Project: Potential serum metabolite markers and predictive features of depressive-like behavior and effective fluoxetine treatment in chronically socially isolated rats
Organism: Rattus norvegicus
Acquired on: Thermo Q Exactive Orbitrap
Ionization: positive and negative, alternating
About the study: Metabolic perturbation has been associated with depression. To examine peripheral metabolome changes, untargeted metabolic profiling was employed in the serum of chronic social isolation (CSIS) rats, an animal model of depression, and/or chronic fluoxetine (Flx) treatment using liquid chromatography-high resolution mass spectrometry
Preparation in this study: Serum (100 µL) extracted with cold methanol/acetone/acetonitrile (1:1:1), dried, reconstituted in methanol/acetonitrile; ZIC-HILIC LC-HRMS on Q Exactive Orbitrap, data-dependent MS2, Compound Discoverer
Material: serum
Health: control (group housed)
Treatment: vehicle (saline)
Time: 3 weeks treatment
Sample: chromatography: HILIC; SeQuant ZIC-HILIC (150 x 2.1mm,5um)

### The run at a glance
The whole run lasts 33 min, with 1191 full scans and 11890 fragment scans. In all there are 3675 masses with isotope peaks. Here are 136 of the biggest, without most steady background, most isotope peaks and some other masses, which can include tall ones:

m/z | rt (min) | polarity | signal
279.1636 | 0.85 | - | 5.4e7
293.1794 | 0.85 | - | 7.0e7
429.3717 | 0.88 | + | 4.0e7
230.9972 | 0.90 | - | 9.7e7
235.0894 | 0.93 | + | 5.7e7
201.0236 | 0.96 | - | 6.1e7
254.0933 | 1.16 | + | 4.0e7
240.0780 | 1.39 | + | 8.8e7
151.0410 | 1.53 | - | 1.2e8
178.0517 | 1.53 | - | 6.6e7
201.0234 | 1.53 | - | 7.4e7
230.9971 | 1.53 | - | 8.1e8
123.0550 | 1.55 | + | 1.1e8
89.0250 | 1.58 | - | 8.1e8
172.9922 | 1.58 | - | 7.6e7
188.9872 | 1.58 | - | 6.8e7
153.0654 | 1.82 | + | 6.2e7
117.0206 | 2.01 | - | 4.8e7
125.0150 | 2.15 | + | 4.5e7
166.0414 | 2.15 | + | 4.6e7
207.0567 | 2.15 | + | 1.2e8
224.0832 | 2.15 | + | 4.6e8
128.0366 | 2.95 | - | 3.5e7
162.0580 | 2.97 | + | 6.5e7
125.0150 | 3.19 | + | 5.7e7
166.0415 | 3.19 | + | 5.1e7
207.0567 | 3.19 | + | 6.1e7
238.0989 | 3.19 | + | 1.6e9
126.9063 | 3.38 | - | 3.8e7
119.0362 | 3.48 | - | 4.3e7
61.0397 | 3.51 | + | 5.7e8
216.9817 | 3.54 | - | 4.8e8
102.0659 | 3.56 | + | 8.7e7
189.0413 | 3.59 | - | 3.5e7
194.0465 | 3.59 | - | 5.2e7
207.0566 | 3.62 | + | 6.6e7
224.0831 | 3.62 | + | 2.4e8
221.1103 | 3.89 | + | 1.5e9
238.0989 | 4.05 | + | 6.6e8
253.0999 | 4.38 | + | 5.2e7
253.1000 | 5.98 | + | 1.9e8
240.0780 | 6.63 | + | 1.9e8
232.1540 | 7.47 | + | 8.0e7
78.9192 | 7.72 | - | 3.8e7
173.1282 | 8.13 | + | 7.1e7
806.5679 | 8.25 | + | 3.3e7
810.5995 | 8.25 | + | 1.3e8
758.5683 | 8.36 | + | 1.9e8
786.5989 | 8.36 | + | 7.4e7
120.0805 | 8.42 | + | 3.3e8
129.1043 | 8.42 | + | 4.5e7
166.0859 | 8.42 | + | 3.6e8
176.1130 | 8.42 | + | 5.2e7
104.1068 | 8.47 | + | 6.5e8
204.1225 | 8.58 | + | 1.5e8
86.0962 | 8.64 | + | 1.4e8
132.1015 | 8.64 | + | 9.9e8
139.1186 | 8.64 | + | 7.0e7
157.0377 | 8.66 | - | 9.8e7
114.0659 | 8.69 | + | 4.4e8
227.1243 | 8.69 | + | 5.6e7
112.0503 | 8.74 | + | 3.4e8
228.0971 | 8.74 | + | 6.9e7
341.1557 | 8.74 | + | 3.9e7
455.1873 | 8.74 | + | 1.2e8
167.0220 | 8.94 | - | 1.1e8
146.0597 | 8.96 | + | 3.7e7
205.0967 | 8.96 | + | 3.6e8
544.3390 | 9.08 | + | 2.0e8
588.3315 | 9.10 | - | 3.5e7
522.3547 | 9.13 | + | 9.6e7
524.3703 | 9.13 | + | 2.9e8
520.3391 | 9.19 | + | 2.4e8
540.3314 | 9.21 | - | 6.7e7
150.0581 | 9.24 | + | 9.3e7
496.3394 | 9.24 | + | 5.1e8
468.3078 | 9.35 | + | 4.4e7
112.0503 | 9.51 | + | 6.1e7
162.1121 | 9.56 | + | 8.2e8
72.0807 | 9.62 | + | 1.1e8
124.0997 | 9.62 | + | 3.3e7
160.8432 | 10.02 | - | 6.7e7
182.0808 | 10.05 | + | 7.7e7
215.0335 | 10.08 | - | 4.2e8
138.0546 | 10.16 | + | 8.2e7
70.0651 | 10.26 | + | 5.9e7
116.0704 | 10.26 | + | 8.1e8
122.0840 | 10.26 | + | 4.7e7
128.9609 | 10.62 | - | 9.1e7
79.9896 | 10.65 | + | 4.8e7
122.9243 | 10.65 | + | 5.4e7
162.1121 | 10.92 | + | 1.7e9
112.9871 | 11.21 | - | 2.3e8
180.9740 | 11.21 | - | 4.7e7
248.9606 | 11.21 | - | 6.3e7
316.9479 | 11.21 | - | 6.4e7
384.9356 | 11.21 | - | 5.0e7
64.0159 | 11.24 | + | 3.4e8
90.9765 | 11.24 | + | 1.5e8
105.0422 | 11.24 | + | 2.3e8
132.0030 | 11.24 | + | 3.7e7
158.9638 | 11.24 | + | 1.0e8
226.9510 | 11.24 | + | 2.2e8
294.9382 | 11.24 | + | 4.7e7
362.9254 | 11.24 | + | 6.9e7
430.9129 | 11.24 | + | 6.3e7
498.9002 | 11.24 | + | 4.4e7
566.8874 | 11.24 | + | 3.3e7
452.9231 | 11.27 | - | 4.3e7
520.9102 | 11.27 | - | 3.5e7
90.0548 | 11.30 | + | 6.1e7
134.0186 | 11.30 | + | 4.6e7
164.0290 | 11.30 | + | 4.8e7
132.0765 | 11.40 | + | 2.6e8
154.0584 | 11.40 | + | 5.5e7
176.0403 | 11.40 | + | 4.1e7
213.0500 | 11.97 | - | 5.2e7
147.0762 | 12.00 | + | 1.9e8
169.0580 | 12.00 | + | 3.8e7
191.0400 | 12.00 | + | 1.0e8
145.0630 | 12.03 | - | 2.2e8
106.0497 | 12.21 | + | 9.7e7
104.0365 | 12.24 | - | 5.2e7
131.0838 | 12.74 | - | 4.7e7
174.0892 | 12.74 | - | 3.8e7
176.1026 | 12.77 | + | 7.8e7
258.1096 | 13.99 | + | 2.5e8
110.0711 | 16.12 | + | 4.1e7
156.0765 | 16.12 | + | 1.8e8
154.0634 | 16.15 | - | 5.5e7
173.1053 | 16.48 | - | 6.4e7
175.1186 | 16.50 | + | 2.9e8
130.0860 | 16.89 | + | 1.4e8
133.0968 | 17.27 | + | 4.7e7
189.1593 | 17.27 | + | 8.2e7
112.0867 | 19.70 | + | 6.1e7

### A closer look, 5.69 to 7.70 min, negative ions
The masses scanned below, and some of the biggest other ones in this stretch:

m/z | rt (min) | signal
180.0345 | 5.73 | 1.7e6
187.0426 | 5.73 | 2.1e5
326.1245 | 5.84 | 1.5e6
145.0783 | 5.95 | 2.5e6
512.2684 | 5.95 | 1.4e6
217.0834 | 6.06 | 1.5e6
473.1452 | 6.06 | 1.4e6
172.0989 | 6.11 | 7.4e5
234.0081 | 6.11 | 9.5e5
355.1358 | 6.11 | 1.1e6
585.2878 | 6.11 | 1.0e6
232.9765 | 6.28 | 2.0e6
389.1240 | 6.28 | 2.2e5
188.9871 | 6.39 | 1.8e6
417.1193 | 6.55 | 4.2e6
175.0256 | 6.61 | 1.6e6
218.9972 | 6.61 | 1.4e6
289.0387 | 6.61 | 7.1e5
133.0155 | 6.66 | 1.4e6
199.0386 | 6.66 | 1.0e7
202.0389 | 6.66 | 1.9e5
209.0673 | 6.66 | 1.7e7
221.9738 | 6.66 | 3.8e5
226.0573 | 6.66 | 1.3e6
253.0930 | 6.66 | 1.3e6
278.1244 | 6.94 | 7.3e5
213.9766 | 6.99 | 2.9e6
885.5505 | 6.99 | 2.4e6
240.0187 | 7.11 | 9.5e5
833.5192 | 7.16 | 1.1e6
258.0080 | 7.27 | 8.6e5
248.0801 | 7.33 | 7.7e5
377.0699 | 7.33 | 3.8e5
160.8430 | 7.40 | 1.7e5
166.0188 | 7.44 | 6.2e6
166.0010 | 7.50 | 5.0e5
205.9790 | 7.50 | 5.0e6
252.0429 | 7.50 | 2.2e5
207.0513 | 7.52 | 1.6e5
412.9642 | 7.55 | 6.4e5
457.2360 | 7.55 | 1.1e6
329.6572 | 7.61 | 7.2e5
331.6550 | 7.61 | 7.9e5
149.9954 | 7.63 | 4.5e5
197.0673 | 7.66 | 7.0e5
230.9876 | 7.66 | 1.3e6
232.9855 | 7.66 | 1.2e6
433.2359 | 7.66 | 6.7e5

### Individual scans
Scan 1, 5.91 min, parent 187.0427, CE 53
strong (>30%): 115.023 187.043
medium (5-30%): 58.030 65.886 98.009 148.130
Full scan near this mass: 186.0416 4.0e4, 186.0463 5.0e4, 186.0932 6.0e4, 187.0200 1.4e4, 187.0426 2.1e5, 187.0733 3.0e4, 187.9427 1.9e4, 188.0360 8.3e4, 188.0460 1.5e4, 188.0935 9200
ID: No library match. Candidate ion formulas, none certain: C8H11O3S-, score 0.30.

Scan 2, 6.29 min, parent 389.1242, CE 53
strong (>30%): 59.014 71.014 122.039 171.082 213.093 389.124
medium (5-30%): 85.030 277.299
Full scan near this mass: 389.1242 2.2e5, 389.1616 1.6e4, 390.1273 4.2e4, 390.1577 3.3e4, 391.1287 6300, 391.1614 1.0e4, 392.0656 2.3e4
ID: C20H21O8-; most likely C20H22O8 as [M-H]-. No structure assigned. Confidence 0.92.
Peaks:
59.014 C2H3O2-
71.014 C3H3O2-
85.030 C4H5O2-
171.082 C12H11O-
213.093 C14H13O2-
389.124 C20H21O8- precursor
Candidates for C20H22O8 [M-H]-, with the chance of each:
O=C(O)C1OC(Oc2cc(O)cc(CCc3ccccc3)c2)C(O)C(O)C1O (in silico): 0.18
none of these: 0.82

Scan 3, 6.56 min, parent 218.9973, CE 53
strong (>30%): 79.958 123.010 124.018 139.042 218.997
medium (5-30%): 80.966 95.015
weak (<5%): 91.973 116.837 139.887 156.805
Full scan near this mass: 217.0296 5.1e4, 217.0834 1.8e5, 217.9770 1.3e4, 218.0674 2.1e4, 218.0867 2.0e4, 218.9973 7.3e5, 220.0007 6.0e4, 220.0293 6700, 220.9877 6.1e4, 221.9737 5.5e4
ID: C7H7O6S-; most likely C7H8O6S as [M-H]-. No structure assigned. Confidence 0.94. Likely class: Organic sulfuric acids and derivatives.
Peaks:
80.966 HO3S-
95.015 C5H3O2-
124.018 C6H4O3-•
218.997 C7H7O6S- precursor
Candidates for C7H8O6S [M-H]-, with the chance of each:
(4-hydroxy-2-methoxyphenyl) hydrogen sulfate, COc1cc(O)ccc1OS(=O)(=O)O: 0.14
COc1cc(OS(=O)(=O)O)ccc1O (in silico): 0.09
none of these: 0.77

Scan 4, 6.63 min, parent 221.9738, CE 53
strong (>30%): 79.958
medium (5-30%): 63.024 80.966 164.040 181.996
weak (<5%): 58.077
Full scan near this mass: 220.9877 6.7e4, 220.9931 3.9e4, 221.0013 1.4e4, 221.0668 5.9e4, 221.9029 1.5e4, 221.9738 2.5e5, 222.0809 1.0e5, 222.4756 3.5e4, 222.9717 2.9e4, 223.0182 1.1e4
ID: Likely inorganic or metal-containing ion. Confidence 0.80.

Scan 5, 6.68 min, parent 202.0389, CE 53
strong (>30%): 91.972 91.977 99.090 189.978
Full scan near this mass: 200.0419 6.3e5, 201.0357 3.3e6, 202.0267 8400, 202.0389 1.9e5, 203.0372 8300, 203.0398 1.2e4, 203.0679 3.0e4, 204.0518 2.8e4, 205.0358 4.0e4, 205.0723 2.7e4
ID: Likely inorganic or metal-containing ion. Confidence 0.65.

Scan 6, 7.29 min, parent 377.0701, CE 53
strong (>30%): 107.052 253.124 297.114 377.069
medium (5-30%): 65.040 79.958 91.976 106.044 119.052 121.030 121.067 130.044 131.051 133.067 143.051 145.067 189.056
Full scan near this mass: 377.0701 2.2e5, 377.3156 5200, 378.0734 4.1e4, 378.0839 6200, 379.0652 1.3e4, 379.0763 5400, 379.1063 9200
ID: C18H17O7S-; most likely C18H18O7S as [M-H]-. No structure assigned. Confidence 0.98. Likely class: Furanoid lignans.
Peaks:
65.040 C5H5-
107.052 C7H7O-
119.052 C8H7O-
121.030 C7H5O2-
130.044 C9H6O-•
131.051 C9H7O-
143.051 C10H7O-
189.056 C11H9O3-
253.124 C17H17O2-
297.114 C18H17O4-
377.069 C18H17O7S- precursor

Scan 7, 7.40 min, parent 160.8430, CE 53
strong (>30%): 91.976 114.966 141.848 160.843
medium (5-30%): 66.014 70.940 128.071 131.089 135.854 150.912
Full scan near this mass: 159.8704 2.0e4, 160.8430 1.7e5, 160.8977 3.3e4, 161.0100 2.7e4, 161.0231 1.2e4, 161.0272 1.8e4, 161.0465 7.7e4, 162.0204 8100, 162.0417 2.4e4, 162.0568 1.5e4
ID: Likely inorganic or metal-containing ion. Confidence 0.65. The spectrum may be mixed.

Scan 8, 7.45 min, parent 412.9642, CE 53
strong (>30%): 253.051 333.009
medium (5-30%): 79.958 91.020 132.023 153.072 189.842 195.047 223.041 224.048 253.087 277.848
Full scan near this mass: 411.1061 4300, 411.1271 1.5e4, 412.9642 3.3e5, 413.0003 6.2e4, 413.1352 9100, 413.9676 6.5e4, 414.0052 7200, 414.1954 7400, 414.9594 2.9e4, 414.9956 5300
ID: Ion formula C15H9O10S2-; adduct and structure open. Much of the strong signal is not assigned to this ion.

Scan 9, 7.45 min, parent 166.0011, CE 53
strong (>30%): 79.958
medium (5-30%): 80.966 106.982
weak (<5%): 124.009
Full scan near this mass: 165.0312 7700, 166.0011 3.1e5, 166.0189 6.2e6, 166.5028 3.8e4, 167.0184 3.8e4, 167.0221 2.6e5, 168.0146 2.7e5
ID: Likely inorganic or metal-containing ion. Confidence 0.80. The spectrum may be mixed.

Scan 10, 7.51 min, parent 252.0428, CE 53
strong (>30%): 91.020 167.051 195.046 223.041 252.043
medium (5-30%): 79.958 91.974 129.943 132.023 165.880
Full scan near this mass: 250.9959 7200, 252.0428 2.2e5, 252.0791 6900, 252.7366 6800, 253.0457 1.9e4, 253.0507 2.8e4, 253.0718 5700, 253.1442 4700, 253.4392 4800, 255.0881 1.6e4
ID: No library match. Candidate ion formulas, none certain: C12H11ClNO3-, score 0.26.

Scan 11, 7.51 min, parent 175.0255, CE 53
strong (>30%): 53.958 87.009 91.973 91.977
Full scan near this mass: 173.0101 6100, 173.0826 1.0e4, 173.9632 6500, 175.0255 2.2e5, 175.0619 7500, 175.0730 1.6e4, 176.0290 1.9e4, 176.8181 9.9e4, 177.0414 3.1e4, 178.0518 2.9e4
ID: Likely inorganic or metal-containing ion. Confidence 0.65.

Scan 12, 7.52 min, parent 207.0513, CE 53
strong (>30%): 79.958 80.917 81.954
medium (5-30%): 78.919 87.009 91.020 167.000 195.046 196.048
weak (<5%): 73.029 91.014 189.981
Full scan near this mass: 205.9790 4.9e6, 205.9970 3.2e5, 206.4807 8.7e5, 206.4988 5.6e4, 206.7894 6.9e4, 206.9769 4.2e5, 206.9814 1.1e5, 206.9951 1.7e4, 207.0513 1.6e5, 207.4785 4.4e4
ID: Best ion formula, uncertain: C7H11O7-. This scan alone may not settle the call. Much of the strong signal is not assigned to this ion. The spectrum may be mixed.

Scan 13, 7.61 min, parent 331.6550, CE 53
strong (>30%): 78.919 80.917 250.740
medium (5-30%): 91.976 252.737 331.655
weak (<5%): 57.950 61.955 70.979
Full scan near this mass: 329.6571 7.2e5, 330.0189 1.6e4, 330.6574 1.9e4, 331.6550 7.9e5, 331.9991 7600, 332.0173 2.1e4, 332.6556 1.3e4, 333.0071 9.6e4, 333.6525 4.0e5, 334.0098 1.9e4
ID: Likely inorganic or metal-containing ion. Confidence 0.80.

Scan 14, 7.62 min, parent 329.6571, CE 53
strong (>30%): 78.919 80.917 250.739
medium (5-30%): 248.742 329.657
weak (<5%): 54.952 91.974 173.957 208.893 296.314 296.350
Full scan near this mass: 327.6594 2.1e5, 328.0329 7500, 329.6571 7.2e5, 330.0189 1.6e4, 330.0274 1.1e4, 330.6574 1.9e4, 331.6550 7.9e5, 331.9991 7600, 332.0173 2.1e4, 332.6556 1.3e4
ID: Likely inorganic or metal-containing ion. Confidence 0.80.

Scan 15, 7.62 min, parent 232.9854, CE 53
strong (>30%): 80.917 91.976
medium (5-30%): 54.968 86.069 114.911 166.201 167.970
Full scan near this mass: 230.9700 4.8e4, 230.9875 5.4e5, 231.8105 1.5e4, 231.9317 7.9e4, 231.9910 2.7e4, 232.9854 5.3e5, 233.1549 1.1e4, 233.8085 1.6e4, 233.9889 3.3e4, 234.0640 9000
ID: Likely inorganic or metal-containing ion. Confidence 0.65.

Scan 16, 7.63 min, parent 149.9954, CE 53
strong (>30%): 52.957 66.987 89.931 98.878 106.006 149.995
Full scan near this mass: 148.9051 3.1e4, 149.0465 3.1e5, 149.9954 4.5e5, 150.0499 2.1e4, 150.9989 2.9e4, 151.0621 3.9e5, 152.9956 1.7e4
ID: Likely inorganic or metal-containing ion. Confidence 0.65.

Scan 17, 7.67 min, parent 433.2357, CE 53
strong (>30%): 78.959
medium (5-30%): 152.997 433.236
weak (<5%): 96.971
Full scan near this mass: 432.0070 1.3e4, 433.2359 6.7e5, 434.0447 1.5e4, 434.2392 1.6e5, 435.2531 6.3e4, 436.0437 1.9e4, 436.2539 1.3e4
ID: C21H38O7P-; most likely C21H39O7P as [M-H]-. No structure assigned. Confidence 0.97. Likely class: Glycerophospholipids.
Peaks:
78.959 O3P-
152.997 C3H6O5P-
433.236 C21H38O7P- precursor

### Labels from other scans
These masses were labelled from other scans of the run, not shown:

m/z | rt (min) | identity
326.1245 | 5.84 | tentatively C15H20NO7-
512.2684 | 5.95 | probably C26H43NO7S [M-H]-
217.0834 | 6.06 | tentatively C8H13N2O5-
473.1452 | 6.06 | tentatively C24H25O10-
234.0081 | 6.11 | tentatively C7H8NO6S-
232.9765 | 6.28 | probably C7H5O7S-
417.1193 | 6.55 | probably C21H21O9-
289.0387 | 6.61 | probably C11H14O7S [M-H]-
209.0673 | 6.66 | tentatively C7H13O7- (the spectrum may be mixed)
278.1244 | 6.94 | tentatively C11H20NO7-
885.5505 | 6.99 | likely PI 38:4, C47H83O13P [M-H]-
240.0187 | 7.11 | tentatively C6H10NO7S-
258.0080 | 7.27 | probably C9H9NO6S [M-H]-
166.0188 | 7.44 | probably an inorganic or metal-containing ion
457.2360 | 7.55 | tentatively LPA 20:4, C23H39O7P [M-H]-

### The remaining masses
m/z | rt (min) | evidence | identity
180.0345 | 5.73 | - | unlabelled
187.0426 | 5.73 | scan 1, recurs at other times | unlabelled (perhaps background, or a peak's tail)
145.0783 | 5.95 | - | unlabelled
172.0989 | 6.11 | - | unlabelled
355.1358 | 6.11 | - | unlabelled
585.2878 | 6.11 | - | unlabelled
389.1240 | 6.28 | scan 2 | probably C20H22O8 [M-H]-
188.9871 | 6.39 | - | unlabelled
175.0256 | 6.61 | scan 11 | probably an inorganic or metal-containing ion
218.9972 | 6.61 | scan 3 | probably C7H8O6S [M-H]-
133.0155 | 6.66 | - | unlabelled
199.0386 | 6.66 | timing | probably [M+Cl]- of the molecule that gives 209.0673 (tentatively C6H12O5)
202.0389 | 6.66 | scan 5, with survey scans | probably an isotope peak of 199.0386
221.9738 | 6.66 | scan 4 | probably an inorganic or metal-containing ion
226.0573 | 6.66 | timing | probably [M+NO3]- of the molecule that gives 209.0673 (tentatively C6H12O5)
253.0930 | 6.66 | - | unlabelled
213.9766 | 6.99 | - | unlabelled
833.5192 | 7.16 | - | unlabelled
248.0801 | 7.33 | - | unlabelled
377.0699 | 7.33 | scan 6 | probably C18H18O7S [M-H]-
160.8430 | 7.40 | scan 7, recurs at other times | probably an inorganic or metal-containing ion (perhaps background, or a peak's tail)
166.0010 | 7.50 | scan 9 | probably an inorganic or metal-containing ion
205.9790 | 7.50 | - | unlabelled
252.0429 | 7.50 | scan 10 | unlabelled
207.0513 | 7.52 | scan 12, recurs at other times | tentatively C7H11O7- (the spectrum may be mixed) (perhaps background, or a peak's tail)
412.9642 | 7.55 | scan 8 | probably C15H9O10S2- (the spectrum may be mixed)
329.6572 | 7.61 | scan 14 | probably an inorganic or metal-containing ion
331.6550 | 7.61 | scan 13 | probably an inorganic or metal-containing ion
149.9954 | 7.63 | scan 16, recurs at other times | probably an inorganic or metal-containing ion (perhaps background, or a peak's tail)
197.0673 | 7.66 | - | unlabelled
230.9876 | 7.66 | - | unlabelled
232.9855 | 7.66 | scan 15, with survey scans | probably an isotope peak of 230.9876
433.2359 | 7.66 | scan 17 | probably C21H39O7P [M-H]-

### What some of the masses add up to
- At 6.66 min, 3 masses probably come from one molecule, C6H12O5: 209.0673 [M+HCOO]-, 199.0386 [M+Cl]- and 226.0573 [M+NO3]-.